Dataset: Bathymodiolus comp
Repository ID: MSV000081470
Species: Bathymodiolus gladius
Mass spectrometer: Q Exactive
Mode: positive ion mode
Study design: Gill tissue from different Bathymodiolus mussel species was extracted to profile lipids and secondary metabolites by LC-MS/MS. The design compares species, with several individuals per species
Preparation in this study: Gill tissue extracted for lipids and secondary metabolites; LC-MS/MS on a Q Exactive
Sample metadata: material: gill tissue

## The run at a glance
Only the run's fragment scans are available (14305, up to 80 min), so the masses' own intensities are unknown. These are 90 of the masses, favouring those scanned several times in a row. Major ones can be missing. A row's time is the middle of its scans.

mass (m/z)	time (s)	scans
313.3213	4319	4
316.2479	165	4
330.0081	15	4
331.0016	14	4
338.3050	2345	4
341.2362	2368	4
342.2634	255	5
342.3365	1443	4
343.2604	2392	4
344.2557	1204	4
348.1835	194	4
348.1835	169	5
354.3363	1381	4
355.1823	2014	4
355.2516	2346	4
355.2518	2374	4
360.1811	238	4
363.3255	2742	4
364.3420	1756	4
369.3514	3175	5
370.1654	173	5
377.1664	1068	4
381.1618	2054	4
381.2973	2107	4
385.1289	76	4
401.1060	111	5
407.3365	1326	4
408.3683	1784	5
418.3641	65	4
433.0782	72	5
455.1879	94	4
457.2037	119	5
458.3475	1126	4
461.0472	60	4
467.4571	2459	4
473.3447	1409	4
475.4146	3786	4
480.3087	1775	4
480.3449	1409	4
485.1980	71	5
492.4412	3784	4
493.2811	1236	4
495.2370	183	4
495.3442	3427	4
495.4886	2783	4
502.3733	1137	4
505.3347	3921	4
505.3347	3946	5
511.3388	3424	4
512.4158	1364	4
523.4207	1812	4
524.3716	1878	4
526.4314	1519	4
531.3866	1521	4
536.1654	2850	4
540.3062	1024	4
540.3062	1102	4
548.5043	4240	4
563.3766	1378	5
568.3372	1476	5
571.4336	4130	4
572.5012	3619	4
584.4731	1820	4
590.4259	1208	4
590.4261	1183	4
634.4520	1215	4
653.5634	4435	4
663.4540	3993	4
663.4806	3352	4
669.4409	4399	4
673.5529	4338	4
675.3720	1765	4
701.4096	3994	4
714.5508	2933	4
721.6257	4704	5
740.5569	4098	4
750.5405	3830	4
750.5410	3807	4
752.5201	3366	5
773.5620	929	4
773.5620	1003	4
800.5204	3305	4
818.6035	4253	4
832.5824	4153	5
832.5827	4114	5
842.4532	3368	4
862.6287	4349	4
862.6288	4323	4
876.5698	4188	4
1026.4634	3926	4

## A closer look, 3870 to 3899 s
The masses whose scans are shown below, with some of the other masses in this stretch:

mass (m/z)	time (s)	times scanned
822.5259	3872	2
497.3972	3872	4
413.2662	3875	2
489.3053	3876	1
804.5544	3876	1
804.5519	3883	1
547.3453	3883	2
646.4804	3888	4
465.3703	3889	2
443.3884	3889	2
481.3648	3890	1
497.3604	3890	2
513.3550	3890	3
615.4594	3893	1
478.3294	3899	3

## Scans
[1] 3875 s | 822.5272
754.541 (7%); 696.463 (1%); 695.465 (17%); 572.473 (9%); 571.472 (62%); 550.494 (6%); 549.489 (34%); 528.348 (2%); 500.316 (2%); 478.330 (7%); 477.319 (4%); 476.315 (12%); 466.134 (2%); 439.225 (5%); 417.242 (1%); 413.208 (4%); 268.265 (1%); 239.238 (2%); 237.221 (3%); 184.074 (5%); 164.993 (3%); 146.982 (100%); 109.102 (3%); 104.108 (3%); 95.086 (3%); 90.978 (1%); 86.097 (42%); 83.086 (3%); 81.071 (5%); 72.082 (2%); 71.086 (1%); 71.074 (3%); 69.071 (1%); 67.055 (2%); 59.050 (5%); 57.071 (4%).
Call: Best ion formula, uncertain: C45H77NO10P+. The call may need more than this one scan.

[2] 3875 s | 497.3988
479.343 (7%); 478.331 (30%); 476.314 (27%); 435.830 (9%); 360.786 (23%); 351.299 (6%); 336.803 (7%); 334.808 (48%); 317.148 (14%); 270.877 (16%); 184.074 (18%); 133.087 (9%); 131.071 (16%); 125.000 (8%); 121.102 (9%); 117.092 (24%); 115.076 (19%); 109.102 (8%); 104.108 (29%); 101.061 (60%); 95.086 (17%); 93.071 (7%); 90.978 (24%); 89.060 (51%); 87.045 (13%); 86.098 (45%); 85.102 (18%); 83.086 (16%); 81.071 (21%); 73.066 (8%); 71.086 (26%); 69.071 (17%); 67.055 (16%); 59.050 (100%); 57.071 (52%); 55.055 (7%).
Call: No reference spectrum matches. No formula scored well. Fragments with one fitting formula: 133.087 C6H13O3+, 131.071 C6H11O3+, 121.102 C9H13+, 117.092 C6H13O2+, 115.076 C6H11O2+, 109.102 C8H13+, 104.108 C5H14NO+, 95.086 C7H11+, 89.060 C4H9O2+, 87.045 C4H7O2+, 85.102 C6H13+, 83.086 C6H11+. Possible markers: 104.108 (choline), 89.060 (polyethylene glycol unit).

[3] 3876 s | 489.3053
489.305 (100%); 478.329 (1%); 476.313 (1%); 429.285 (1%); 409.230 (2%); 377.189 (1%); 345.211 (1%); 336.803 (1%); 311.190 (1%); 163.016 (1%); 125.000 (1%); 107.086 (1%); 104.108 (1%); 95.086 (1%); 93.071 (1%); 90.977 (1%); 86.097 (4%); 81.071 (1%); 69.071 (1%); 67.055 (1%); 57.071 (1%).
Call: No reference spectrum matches. No formula scored well. Losses from the precursor: C2H4O2 to 429.285. Fragments with one fitting formula: 107.086 C8H11+, 104.108 C5H14NO+, 81.071 C6H9+.

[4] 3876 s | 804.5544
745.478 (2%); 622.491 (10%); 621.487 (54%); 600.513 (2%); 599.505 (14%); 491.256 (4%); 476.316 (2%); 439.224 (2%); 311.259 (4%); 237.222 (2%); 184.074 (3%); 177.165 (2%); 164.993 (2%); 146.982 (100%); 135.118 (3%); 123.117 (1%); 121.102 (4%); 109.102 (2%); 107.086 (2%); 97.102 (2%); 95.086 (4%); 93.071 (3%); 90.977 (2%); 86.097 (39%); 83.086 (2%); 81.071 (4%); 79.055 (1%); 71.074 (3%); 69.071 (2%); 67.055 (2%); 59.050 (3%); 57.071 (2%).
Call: Tentatively the lipid PC 36:4 (C44H80NO8P, [M+Na]+). Confidence 0.59.
Fragment ions: m/z 86.097 C5H12N+; m/z 95.086 C7H11+; m/z 146.982 C2H5NaO4P+; m/z 311.259 C19H35O3+; m/z 491.256 C25H41NaO6P+; m/z 599.505 C39H67O4+

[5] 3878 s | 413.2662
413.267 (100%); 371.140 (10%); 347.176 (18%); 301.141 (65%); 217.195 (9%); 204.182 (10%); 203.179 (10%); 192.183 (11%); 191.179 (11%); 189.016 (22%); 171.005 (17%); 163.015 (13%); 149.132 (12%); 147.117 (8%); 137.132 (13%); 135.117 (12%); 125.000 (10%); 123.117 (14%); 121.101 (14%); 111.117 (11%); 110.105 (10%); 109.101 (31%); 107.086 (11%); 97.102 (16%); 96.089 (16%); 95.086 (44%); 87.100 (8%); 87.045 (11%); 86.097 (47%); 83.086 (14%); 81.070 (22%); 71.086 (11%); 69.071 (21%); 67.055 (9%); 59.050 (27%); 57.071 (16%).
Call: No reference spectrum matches. No formula scored well. Fragments with one fitting formula: 135.117 C10H15+, 123.117 C9H15+, 121.101 C9H13+, 111.117 C8H15+, 109.101 C8H13+, 107.086 C8H11+, 97.102 C7H13+, 95.086 C7H11+, 87.045 C4H7O2+, 86.097 C5H12N+, 83.086 C6H11+, 81.070 C6H9+, 71.086 C5H11+, 69.071 C5H9+.

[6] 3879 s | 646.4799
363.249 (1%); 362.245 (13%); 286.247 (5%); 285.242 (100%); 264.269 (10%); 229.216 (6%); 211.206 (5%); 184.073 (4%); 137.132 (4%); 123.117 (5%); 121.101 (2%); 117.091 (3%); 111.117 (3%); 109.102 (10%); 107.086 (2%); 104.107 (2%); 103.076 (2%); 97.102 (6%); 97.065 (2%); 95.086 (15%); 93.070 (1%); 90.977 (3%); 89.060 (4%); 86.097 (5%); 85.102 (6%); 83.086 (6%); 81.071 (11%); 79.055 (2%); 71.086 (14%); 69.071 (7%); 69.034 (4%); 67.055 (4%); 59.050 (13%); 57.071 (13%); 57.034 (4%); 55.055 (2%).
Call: Best ion formula, uncertain: C35H69NO7P+. Confidence 0.74.
Fragment ions: m/z 57.034 C3H5O+; m/z 57.071 C4H9+; m/z 59.050 C3H7O+; m/z 67.055 C5H7+; m/z 69.071 C5H9+; m/z 71.086 C5H11+; m/z 81.071 C6H9+; m/z 83.086 C6H11+; m/z 85.102 C6H13+; m/z 86.097 C5H12N+; m/z 95.086 C7H11+; m/z 97.102 C7H13+; m/z 109.102 C8H13+; m/z 123.117 C9H15+; m/z 137.132 C10H17+; m/z 184.073 C5H15NO4P+; m/z 211.206 C14H27O+; m/z 264.269 C18H34N+; m/z 285.242 C17H33O3+

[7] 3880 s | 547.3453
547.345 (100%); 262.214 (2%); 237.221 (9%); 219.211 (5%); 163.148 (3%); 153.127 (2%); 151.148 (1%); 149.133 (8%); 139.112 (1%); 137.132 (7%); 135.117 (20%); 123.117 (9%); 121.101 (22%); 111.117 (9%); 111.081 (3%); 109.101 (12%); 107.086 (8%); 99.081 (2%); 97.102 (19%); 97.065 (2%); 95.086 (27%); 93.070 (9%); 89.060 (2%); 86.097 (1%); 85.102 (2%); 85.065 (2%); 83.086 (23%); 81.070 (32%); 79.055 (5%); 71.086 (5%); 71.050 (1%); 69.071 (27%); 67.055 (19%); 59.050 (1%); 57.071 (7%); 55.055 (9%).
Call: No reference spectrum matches. No formula scored well. Fragments with one fitting formula: 163.148 C12H19+, 153.127 C10H17O+, 149.133 C11H17+, 135.117 C10H15+, 123.117 C9H15+, 121.101 C9H13+, 111.117 C8H15+, 111.081 C7H11O+, 109.101 C8H13+, 107.086 C8H11+, 99.081 C6H11O+, 97.102 C7H13+, 97.065 C6H9O+, 95.086 C7H11+, 93.070 C7H9+, 89.060 C4H9O2+, 85.102 C6H13+, 85.065 C5H9O+, 83.086 C6H11+, 81.070 C6H9+, 79.055 C6H7+, 71.086 C5H11+.

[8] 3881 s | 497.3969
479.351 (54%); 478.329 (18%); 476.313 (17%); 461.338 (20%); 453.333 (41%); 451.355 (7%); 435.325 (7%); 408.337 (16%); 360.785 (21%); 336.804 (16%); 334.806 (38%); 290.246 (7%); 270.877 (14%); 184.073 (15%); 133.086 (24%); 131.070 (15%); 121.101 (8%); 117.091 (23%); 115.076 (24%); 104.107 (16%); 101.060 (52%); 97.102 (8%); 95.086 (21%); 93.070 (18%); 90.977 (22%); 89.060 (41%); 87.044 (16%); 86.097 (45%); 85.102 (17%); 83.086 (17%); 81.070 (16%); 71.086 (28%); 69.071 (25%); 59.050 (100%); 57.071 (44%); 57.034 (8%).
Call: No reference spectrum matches. No formula scored well. Fragments with one fitting formula: 133.086 C6H13O3+, 131.070 C6H11O3+, 121.101 C9H13+, 117.091 C6H13O2+, 115.076 C6H11O2+, 104.107 C5H14NO+, 101.060 C5H9O2+, 97.102 C7H13+, 95.086 C7H11+, 93.070 C7H9+, 89.060 C4H9O2+, 87.044 C4H7O2+, 86.097 C5H12N+, 85.102 C6H13+, 83.086 C6H11+, 81.070 C6H9+, 71.086 C5H11+, 69.071 C5H9+. Possible markers: 133.086 (polyethylene glycol unit), 104.107 (choline), 89.060 (polyethylene glycol unit).

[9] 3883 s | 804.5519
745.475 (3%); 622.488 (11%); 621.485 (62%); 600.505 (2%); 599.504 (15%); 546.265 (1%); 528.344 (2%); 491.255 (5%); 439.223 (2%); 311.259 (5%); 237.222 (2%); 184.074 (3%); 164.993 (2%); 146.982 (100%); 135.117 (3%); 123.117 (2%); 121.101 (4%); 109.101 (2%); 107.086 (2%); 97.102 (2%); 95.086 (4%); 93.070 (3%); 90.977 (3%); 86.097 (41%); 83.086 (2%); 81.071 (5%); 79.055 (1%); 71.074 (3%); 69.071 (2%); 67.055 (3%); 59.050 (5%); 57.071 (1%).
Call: Tentatively the lipid PC 36:4 (C44H80NO8P, [M+Na]+). Confidence 0.59.
Fragment ions: m/z 59.050 C3H7O+; m/z 81.071 C6H9+; m/z 86.097 C5H12N+; m/z 95.086 C7H11+; m/z 146.982 C2H5NaO4P+; m/z 311.259 C19H35O3+; m/z 491.255 C25H41NaO6P+

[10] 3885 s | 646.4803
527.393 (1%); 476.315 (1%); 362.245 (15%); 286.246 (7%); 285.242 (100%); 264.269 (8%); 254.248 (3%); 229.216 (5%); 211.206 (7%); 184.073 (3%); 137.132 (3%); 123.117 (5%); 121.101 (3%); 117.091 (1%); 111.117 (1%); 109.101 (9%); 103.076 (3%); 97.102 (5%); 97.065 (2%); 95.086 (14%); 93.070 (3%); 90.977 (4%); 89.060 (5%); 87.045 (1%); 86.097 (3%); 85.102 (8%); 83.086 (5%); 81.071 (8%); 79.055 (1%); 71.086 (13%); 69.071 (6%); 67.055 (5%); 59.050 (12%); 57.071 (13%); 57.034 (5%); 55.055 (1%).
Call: Best ion formula, uncertain: C35H69NO7P+. Confidence 0.74.
Fragment ions: m/z 57.034 C3H5O+; m/z 57.071 C4H9+; m/z 59.050 C3H7O+; m/z 67.055 C5H7+; m/z 69.071 C5H9+; m/z 71.086 C5H11+; m/z 81.071 C6H9+; m/z 83.086 C6H11+; m/z 85.102 C6H13+; m/z 95.086 C7H11+; m/z 97.102 C7H13+; m/z 109.101 C8H13+; m/z 123.117 C9H15+; m/z 211.206 C14H27O+; m/z 264.269 C18H34N+; m/z 285.242 C17H33O3+

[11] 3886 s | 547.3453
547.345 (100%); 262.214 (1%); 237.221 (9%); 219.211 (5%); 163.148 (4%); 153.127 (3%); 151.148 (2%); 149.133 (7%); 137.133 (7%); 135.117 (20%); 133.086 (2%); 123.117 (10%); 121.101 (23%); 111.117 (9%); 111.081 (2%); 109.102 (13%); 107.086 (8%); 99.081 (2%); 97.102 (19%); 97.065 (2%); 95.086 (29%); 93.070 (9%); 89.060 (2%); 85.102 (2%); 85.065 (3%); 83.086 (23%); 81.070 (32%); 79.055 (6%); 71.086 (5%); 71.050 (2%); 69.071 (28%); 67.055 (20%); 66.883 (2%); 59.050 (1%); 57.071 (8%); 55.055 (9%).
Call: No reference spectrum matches. Formula candidates: C32H51O5S+, score 0.35; C26H52NaO10+, score 0.11. Fragments with one fitting formula: 153.127 C10H17O+, 149.133 C11H17+, 137.133 C10H17+, 135.117 C10H15+, 123.117 C9H15+, 121.101 C9H13+, 111.117 C8H15+, 111.081 C7H11O+, 109.102 C8H13+, 107.086 C8H11+, 99.081 C6H11O+, 97.102 C7H13+, 97.065 C6H9O+, 95.086 C7H11+, 93.070 C7H9+, 89.060 C4H9O2+, 85.102 C6H13+, 85.065 C5H9O+, 83.086 C6H11+, 81.070 C6H9+, 79.055 C6H7+, 71.086 C5H11+, 71.050 C4H7O+, 69.071 C5H9+, 67.055 C5H7+.

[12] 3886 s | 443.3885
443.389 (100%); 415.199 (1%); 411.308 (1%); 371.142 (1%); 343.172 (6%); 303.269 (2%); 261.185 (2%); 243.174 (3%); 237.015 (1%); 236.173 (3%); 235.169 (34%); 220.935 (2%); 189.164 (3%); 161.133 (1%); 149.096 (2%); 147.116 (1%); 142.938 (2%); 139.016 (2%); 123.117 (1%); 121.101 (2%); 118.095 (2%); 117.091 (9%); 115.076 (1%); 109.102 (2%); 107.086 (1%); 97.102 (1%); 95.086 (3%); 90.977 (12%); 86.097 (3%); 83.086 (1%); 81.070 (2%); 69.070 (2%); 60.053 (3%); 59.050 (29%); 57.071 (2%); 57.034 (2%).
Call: C30H51O2+; most likely C30H50O2 as [M+H]+. No structure assigned. Confidence 0.81.
Fragment ions: m/z 57.034 C3H5O+; m/z 57.071 C4H9+; m/z 59.050 C3H7O+; m/z 69.070 C5H9+; m/z 81.070 C6H9+; m/z 95.086 C7H11+; m/z 97.102 C7H13+; m/z 109.102 C8H13+; m/z 117.091 C6H13O2+; m/z 121.101 C9H13+; m/z 149.096 C10H13O+; m/z 189.164 C14H21+; m/z 235.169 C15H23O2+; m/z 243.174 C17H23O+; m/z 303.269 C21H35O+; m/z 443.389 C30H51O2+ (precursor)

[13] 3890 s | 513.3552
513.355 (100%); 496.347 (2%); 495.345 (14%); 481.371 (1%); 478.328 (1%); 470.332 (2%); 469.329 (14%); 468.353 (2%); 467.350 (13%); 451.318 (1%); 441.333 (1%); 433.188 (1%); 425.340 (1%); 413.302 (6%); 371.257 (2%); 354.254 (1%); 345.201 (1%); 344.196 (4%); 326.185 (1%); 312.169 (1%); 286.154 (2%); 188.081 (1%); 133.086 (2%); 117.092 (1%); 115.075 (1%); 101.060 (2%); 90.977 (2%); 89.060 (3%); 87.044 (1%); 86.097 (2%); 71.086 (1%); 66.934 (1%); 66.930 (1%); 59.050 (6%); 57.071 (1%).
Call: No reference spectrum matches. No formula scored well. Fragments with one fitting formula: 117.092 C6H13O2+, 101.060 C5H9O2+, 89.060 C4H9O2+, 87.044 C4H7O2+, 86.097 C5H12N+, 71.086 C5H11+. Possible markers: 89.060 (polyethylene glycol unit).

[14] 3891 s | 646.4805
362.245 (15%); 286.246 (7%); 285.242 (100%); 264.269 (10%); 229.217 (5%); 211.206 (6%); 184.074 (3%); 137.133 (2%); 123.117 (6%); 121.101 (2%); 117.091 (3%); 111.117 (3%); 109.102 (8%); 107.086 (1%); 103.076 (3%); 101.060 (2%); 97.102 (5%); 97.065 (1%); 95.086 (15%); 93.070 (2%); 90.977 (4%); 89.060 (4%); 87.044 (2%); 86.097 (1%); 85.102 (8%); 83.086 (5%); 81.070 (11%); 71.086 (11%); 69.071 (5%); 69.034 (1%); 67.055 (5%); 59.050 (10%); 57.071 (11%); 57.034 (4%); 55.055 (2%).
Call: Tentatively the lipid PE O-30:2 (C35H68NO7P, [M+H]+). Confidence 0.74.
Fragment ions: m/z 57.034 C3H5O+; m/z 57.071 C4H9+; m/z 59.050 C3H7O+; m/z 67.055 C5H7+; m/z 69.071 C5H9+; m/z 71.086 C5H11+; m/z 81.070 C6H9+; m/z 83.086 C6H11+; m/z 85.102 C6H13+; m/z 95.086 C7H11+; m/z 97.102 C7H13+; m/z 109.102 C8H13+; m/z 123.117 C9H15+; m/z 211.206 C14H27O+; m/z 229.217 C14H29O2+; m/z 264.269 C18H34N+; m/z 285.242 C17H33O3+

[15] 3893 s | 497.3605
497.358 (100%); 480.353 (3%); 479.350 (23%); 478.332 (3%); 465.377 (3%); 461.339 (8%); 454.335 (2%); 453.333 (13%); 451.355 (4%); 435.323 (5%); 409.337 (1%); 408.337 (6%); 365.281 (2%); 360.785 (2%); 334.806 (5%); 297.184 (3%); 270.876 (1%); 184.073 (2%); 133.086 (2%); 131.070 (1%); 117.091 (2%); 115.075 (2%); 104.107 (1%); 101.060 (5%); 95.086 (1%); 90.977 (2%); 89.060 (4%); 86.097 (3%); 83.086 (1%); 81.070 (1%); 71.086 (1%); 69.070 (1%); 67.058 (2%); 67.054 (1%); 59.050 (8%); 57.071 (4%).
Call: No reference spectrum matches. No formula scored well. Fragments with one fitting formula: 133.086 C6H13O3+, 131.070 C6H11O3+, 117.091 C6H13O2+, 115.075 C6H11O2+, 104.107 C5H14NO+, 101.060 C5H9O2+, 95.086 C7H11+, 89.060 C4H9O2+, 86.097 C5H12N+, 83.086 C6H11+, 81.070 C6H9+, 71.086 C5H11+, 69.070 C5H9+. Possible markers: 89.060 (polyethylene glycol unit).

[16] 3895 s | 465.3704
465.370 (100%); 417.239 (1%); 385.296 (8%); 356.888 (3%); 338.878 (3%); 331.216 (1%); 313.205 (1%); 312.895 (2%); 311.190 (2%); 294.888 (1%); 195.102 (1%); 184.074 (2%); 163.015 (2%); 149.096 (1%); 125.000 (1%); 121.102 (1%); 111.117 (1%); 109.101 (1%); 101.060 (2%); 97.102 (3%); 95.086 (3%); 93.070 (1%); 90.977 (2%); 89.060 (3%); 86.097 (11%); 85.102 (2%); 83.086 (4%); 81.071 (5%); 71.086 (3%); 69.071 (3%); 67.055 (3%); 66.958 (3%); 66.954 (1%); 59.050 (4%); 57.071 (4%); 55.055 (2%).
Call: Appears at about the same time as scan 12, and the two masses fit one molecule, C30H50O2, as [M+H]+ there and [M+Na]+ here. Going by this scan only: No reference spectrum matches. No formula scored well. Fragments with one fitting formula: 149.096 C10H13O+, 121.102 C9H13+, 111.117 C8H15+, 109.101 C8H13+, 101.060 C5H9O2+, 97.102 C7H13+, 95.086 C7H11+, 93.070 C7H9+, 89.060 C4H9O2+, 86.097 C5H12N+, 85.102 C6H13+, 83.086 C6H11+, 81.071 C6H9+, 71.086 C5H11+, 69.071 C5H9+, 67.055 C5H7+, 59.050 C3H7O+. Possible markers: 89.060 (polyethylene glycol unit).

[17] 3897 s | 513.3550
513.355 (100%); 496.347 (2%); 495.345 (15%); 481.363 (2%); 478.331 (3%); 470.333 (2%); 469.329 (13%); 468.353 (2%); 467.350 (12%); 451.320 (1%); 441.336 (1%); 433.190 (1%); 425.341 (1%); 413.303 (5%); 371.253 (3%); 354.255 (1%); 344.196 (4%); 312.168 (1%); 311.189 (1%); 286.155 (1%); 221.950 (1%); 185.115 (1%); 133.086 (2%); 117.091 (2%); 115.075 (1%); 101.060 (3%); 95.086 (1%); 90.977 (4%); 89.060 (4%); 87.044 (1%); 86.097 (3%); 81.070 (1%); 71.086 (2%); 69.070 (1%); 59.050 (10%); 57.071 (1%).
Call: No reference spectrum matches. No formula scored well. Fragments with one fitting formula: 133.086 C6H13O3+, 117.091 C6H13O2+, 101.060 C5H9O2+, 95.086 C7H11+, 89.060 C4H9O2+, 87.044 C4H7O2+, 86.097 C5H12N+, 81.070 C6H9+, 71.086 C5H11+, 69.070 C5H9+. Possible markers: 89.060 (polyethylene glycol unit), 86.097 (leucine or isoleucine immonium).

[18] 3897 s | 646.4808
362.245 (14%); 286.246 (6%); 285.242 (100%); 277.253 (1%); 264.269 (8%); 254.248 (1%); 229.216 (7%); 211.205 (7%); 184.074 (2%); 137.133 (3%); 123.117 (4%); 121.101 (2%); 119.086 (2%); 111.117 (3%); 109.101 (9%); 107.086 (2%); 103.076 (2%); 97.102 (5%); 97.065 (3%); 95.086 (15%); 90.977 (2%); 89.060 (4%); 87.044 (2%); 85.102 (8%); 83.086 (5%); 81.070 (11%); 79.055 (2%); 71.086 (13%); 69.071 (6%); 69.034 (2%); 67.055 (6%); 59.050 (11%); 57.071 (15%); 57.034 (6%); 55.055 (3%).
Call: Best ion formula, uncertain: C35H69NO7P+. Confidence 0.74.
Fragment ions: m/z 57.034 C3H5O+; m/z 57.071 C4H9+; m/z 59.050 C3H7O+; m/z 67.055 C5H7+; m/z 69.071 C5H9+; m/z 71.086 C5H11+; m/z 81.070 C6H9+; m/z 83.086 C6H11+; m/z 85.102 C6H13+; m/z 95.086 C7H11+; m/z 97.102 C7H13+; m/z 109.101 C8H13+; m/z 123.117 C9H15+; m/z 211.205 C14H27O+; m/z 229.216 C14H29O2+; m/z 264.269 C18H34N+; m/z 285.242 C17H33O3+

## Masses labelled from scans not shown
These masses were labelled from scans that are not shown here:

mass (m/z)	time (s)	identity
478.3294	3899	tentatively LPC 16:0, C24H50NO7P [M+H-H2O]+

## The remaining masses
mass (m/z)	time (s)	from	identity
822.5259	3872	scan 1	tentatively C45H77NO10P+
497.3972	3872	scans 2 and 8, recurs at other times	not assigned (perhaps background, or a peak's tail)
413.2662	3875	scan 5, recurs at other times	not assigned (perhaps background, or a peak's tail)
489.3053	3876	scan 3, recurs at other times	not assigned (perhaps background, or a peak's tail)
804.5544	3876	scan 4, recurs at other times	tentatively PC 36:4, C44H80NO8P [M+Na]+ (perhaps background, or a peak's tail)
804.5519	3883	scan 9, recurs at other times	tentatively PC 36:4, C44H80NO8P [M+Na]+ (perhaps background, or a peak's tail)
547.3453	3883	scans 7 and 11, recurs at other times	not assigned (perhaps background, or a peak's tail)
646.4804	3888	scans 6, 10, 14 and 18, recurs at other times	tentatively PE O-30:2, C35H68NO7P [M+H]+ (perhaps background, or a peak's tail)
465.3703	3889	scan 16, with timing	probably [M+Na]+ of the molecule that gives 443.3884 (C30H50O2)
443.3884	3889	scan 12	probably C30H50O2 [M+H]+
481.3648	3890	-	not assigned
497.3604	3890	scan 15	not assigned
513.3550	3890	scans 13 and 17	not assigned
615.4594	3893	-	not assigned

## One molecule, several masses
- At 3889 s, 2 masses probably come from one molecule, C30H50O2: 443.3884 [M+H]+ and 465.3703 [M+Na]+.